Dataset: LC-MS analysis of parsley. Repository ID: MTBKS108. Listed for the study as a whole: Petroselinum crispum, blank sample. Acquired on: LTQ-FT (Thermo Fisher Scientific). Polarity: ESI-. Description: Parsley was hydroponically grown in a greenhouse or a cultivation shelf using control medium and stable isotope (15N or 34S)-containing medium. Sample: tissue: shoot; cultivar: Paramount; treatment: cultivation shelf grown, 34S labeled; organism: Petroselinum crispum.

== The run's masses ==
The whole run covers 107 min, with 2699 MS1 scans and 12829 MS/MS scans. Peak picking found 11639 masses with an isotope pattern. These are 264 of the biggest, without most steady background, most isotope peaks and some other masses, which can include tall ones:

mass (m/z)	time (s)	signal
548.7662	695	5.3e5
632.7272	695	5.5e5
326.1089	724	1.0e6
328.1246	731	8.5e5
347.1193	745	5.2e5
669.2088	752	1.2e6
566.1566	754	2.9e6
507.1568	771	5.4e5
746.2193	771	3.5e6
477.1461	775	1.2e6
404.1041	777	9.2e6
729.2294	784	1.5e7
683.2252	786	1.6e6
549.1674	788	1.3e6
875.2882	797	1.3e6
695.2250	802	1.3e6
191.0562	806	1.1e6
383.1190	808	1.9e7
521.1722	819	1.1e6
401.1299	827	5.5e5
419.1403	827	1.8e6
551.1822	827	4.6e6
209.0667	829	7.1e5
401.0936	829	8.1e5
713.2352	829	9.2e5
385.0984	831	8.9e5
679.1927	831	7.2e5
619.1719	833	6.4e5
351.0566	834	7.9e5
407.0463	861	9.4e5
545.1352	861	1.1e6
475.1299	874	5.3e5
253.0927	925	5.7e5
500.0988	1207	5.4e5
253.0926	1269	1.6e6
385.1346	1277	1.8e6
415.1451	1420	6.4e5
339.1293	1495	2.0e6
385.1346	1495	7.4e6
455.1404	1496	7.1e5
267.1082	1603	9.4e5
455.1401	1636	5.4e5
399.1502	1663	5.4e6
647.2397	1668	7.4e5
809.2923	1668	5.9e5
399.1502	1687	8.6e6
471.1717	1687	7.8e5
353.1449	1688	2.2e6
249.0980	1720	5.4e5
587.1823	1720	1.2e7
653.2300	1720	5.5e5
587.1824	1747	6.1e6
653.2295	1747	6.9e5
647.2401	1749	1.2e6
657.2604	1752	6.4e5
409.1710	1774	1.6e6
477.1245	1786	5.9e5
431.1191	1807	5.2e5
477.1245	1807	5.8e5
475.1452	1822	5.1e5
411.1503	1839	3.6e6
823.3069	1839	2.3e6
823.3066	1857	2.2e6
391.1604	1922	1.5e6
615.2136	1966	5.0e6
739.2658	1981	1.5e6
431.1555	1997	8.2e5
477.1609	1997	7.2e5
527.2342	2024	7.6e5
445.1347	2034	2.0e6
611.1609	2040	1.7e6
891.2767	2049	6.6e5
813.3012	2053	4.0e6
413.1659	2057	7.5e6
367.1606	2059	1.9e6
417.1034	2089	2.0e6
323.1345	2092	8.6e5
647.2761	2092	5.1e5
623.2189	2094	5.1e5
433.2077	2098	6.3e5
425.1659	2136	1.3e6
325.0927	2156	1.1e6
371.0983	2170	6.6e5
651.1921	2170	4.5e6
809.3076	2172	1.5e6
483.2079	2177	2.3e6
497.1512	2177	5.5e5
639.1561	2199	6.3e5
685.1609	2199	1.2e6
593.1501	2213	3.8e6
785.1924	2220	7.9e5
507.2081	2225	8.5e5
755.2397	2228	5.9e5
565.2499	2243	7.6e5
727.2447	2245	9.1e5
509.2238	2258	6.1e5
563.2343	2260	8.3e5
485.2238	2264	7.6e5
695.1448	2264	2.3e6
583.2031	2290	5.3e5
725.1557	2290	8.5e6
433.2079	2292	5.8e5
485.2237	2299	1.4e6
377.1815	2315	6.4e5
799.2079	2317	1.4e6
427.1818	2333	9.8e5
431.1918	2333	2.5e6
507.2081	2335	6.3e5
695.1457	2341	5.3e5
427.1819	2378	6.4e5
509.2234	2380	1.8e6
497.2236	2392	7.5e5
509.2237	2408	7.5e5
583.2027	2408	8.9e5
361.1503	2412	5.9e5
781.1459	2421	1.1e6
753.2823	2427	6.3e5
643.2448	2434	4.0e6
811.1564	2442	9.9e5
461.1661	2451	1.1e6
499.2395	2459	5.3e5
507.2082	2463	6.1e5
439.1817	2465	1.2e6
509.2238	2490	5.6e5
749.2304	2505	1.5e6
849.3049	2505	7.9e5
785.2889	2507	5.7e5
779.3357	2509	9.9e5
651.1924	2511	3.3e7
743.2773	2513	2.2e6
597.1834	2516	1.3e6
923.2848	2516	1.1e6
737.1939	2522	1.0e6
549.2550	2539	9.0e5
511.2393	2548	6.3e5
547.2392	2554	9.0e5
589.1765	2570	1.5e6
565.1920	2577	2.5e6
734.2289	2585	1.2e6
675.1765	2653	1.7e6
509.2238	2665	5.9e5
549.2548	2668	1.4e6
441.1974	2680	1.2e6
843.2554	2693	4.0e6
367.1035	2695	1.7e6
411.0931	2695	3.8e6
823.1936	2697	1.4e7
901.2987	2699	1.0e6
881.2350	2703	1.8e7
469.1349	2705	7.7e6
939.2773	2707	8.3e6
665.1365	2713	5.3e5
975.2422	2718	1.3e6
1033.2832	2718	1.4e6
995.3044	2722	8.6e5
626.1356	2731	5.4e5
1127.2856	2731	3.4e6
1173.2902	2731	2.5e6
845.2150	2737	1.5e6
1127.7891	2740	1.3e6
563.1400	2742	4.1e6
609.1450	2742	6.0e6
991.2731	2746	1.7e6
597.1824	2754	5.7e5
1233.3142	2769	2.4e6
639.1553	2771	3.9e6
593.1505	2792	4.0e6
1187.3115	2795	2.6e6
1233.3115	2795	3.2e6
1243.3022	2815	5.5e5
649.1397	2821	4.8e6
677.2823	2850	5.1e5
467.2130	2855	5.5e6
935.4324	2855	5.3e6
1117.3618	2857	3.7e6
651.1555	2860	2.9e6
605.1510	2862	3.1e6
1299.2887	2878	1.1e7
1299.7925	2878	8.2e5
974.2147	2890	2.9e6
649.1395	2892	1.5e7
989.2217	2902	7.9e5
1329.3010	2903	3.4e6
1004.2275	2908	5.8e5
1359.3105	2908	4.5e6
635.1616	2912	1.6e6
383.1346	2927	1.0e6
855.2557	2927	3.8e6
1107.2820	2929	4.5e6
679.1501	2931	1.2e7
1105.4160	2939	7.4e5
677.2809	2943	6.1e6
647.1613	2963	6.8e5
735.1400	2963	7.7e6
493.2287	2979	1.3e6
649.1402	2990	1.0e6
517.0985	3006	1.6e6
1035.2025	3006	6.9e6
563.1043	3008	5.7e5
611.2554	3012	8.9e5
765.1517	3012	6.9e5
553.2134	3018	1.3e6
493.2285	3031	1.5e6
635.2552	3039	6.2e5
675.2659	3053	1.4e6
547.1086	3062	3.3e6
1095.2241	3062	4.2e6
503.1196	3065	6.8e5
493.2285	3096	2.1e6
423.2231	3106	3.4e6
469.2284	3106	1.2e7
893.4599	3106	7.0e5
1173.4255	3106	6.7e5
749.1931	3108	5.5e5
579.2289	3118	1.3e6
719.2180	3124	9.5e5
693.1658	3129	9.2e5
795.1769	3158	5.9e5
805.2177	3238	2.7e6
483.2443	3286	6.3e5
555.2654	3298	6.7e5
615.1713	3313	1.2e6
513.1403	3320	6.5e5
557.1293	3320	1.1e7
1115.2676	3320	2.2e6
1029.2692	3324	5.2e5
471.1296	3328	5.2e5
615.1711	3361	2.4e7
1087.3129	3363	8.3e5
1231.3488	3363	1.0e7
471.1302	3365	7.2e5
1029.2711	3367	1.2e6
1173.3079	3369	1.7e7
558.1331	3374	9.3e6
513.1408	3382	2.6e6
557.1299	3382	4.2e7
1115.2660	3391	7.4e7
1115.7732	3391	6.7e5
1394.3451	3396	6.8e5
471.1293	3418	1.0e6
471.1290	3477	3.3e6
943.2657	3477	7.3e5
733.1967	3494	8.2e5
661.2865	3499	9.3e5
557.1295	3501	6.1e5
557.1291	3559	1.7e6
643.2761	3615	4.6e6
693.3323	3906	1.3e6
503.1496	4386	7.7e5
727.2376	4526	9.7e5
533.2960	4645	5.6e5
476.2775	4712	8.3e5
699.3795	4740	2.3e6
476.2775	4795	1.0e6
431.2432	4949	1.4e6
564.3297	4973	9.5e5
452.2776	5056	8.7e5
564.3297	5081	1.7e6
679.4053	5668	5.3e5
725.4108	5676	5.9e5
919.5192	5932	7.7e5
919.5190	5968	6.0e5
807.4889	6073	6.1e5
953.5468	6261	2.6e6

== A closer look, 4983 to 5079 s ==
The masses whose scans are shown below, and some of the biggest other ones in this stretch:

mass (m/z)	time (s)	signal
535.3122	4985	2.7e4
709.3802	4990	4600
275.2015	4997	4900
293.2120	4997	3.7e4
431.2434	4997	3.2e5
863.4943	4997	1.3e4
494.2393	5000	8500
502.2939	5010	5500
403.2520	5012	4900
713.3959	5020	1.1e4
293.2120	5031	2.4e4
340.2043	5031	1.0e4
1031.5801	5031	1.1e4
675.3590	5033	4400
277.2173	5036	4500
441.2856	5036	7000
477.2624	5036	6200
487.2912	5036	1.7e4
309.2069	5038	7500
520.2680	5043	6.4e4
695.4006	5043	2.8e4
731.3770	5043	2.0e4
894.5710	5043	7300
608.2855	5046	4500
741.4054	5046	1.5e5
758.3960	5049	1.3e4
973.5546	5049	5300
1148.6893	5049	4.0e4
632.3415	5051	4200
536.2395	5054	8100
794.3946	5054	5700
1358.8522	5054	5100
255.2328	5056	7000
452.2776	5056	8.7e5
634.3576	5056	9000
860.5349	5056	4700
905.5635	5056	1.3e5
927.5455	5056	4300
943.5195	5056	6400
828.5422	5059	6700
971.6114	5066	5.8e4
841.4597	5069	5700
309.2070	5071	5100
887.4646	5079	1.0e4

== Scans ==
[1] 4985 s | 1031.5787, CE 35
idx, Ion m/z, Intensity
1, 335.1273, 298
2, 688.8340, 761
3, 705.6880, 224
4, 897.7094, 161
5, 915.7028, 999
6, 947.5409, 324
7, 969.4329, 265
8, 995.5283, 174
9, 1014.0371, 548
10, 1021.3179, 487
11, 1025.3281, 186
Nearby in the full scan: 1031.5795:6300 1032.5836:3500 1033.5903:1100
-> Ion formula probably C52H87O20-. Much of the strong signal is not assigned to this ion.

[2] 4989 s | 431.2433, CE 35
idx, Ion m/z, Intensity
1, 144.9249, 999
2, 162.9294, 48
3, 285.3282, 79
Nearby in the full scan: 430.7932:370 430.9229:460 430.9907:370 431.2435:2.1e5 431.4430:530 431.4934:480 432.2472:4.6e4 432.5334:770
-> Ion formula probably C25H35O6-. This ion alone may not settle the call. Much of the strong signal is not assigned to this ion.

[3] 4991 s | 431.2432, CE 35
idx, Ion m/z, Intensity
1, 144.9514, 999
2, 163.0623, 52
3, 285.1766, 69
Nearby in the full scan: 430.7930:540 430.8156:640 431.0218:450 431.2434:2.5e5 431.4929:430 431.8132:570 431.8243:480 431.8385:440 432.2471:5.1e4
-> Ion formula probably C25H35O6-. This ion alone may not settle the call. Much of the strong signal is not assigned to this ion.

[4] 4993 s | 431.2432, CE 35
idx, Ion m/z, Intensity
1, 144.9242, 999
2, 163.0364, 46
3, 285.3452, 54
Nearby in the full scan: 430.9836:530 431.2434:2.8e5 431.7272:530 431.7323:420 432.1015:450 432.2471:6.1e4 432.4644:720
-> Ion formula probably C25H35O6-. This ion alone may not settle the call. Much of the strong signal is not assigned to this ion.

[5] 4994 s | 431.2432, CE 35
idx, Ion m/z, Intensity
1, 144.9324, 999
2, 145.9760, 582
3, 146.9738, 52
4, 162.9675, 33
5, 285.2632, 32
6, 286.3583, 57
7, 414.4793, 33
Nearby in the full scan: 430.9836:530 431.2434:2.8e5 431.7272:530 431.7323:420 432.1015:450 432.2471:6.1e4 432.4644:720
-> Ion formula probably C25H35O6-. This ion alone may not settle the call. Much of the strong signal is not assigned to this ion.

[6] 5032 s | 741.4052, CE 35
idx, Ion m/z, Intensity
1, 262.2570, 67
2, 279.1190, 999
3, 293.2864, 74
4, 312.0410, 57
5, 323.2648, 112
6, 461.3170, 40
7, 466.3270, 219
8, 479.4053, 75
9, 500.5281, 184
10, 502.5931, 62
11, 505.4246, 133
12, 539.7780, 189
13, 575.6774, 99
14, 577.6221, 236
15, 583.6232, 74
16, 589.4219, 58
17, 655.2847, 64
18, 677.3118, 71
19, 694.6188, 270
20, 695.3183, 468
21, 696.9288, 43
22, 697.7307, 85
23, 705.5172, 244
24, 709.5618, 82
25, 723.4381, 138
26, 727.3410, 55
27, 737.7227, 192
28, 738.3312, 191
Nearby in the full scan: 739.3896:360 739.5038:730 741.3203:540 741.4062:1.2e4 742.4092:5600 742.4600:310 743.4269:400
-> Ion formula probably C38H61O14-. Much of the strong signal is not assigned to this ion.

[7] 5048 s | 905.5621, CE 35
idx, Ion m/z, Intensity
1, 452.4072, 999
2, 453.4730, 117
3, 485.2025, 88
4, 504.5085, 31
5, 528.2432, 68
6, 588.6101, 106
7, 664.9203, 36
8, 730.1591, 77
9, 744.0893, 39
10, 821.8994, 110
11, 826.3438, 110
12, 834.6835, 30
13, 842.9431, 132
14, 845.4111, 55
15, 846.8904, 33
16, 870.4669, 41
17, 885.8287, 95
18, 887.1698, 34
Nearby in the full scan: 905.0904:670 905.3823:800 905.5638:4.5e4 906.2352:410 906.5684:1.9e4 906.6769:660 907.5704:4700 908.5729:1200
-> Ion formula probably C42H87N2O14P2-. This ion alone may not settle the call.

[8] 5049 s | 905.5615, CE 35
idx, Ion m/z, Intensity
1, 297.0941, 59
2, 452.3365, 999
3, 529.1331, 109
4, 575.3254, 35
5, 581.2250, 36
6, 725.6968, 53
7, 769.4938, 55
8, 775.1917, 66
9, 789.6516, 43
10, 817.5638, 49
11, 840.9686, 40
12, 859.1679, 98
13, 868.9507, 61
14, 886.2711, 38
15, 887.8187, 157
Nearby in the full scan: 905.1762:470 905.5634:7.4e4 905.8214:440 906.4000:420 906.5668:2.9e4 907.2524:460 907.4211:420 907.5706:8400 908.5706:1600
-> Tentatively the lipid LPE 16:0 (C21H44NO7P, [2M-H]-). This ion alone may not settle the call.
Assigned peaks: 452.3365 C26H46NO5-; 769.4938 C37H75N2O10P2-

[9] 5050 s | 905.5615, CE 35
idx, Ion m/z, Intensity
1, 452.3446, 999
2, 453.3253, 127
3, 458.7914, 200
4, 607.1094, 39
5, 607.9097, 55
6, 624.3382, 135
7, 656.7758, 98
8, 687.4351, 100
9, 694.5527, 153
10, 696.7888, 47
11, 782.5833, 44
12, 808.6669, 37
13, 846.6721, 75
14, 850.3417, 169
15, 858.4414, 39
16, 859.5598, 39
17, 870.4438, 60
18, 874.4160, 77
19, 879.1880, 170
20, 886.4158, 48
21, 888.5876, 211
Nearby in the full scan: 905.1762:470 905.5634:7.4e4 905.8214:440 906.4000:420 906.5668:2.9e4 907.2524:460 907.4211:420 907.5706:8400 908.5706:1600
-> Tentatively the lipid LPE 16:0 (C21H44NO7P, [2M-H]-). This ion alone may not settle the call.
Assigned peaks: 687.4351 C33H69O10P2-; 694.5527 C41H77NO5P-

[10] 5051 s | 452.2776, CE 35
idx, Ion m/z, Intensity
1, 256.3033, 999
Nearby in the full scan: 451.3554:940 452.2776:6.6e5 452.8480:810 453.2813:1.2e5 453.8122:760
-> Ion formula probably C21H43NO7P-. This scan alone may not settle the call.

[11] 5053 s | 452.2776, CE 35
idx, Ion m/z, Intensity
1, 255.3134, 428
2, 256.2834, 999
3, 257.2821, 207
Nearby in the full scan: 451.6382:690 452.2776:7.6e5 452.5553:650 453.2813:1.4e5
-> Ion formula probably C21H43NO7P-. This scan alone may not settle the call.

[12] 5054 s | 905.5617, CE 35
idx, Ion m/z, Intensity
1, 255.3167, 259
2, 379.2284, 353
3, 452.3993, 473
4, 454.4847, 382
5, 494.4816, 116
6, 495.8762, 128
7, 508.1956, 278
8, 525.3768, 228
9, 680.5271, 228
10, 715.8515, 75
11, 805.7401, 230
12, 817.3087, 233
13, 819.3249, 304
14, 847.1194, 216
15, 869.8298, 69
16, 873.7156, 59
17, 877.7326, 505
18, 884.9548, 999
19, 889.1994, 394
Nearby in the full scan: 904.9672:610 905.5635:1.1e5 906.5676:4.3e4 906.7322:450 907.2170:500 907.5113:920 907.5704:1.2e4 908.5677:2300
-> Ion formula probably C42H87N2O14P2-. This ion alone may not settle the call. Much of the strong signal is not assigned to this ion.

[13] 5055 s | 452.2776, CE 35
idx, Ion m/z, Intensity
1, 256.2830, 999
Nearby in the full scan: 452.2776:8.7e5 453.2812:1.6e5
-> Ion formula probably C21H43NO7P-. This scan alone may not settle the call.

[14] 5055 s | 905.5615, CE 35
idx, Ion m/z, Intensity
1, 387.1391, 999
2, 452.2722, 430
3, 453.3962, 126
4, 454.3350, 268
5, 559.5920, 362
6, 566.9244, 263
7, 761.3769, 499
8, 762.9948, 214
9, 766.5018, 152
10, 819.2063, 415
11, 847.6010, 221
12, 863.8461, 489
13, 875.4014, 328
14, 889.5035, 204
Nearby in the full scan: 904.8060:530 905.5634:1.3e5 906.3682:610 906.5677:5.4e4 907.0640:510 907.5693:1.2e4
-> Ion formula probably C42H87N2O14P2-. This ion alone may not settle the call. Much of the strong signal is not assigned to this ion.

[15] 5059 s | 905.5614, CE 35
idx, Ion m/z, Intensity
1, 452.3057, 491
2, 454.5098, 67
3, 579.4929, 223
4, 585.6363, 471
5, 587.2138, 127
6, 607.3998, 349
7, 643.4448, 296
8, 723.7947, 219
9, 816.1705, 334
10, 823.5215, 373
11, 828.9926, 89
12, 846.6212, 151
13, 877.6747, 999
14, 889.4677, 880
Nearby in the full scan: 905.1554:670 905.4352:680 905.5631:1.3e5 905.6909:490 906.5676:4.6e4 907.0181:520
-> Ion formula probably C42H87N2O14P2-. This ion alone may not settle the call. Much of the strong signal is not assigned to this ion.

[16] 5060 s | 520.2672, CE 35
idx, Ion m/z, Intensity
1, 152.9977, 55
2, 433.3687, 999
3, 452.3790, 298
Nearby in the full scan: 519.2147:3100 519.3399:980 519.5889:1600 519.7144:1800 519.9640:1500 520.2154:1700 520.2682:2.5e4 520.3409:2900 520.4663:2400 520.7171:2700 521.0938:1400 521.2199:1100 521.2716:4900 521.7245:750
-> Ion formula probably C24H43NO9P-. Much of the strong signal is not assigned to this ion.

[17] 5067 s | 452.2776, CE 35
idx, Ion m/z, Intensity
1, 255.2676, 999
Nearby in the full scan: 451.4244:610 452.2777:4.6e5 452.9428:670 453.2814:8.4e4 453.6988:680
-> Ion formula probably C21H43NO7P-. This scan alone may not settle the call.

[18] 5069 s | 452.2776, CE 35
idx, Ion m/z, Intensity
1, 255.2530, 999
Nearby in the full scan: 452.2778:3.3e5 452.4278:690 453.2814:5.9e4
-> Ion formula probably C21H43NO7P-. This scan alone may not settle the call.

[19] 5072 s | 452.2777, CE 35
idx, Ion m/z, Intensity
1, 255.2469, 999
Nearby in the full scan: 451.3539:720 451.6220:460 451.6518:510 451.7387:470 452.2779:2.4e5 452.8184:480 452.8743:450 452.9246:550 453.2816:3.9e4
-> Ion formula probably C21H43NO7P-. This scan alone may not settle the call.

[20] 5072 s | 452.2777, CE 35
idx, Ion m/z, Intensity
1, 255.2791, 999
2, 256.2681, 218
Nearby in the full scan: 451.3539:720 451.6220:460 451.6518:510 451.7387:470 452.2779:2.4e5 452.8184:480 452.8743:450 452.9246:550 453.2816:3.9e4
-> Ion formula probably C21H43NO7P-. This scan alone may not settle the call.

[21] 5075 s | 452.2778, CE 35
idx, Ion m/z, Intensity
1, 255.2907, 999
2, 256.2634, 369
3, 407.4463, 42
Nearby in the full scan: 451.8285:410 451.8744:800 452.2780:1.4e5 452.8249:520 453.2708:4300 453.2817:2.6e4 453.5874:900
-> Ion formula probably C21H43NO7P-. This scan alone may not settle the call.

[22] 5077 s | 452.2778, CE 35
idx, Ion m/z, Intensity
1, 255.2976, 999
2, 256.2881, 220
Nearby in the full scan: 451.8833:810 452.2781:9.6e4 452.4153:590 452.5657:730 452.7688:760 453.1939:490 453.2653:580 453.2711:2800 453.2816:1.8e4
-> Ion formula probably C21H43NO7P-. This scan alone may not settle the call.

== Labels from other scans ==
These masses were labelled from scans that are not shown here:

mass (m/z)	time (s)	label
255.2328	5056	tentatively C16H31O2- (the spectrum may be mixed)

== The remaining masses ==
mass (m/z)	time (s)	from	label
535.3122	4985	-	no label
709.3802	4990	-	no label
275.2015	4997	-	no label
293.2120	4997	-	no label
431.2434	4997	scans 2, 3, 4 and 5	tentatively C25H35O6- (the spectrum may be mixed), which with 494.2393 and 863.4943 fits [M-H]- of C25H36O6
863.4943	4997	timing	probably [2M-H]- of the molecule that gives 431.2434 (tentatively C25H36O6)
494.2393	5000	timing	probably [M+NO3]- of the molecule that gives 431.2434 (tentatively C25H36O6)
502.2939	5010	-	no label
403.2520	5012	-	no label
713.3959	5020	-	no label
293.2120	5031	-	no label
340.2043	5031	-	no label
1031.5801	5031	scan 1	tentatively C52H87O20- (the spectrum may be mixed)
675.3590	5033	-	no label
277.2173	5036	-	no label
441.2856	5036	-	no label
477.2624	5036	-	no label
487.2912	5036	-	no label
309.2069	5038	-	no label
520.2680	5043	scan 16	tentatively C24H43NO9P- (the spectrum may be mixed)
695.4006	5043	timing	probably [M-H]- of the molecule that gives 741.4054 (tentatively C37H60O12)
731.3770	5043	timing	probably [M+Cl]- of the molecule that gives 741.4054 (tentatively C37H60O12)
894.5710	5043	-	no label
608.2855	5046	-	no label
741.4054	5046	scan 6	tentatively C38H61O14- (the spectrum may be mixed), which with 695.4006, 731.3770 and 758.3960 fits [M+HCOO]- of C37H60O12
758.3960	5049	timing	probably [M+NO3]- of the molecule that gives 741.4054 (tentatively C37H60O12)
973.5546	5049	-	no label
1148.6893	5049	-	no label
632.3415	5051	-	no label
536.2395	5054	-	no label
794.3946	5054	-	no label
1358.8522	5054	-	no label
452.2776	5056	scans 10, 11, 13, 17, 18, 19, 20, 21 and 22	tentatively C21H43NO7P-
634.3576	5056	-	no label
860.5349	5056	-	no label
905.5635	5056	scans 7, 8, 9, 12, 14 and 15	tentatively LPE 16:0, C21H44NO7P [2M-H]-
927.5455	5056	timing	probably [2M+Na-2H]- of the molecule that gives 905.5635 (tentatively LPE 16:0)
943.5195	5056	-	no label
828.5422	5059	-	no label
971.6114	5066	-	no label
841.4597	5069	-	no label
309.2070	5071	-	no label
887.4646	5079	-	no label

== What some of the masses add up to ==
- At 4997 s, 3 masses probably come from one molecule, C25H36O6: 431.2434 [M-H]-, 494.2393 [M+NO3]- and 863.4943 [2M-H]-.
- At 5046 s, 4 masses probably come from one molecule, C37H60O12: 741.4054 [M+HCOO]-, 695.4006 [M-H]-, 731.3770 [M+Cl]- and 758.3960 [M+NO3]-.
- At 5056 s, 2 masses probably come from one molecule, tentatively LPE 16:0 (C21H44NO7P): 905.5635 [2M-H]- and 927.5455 [2M+Na-2H]-.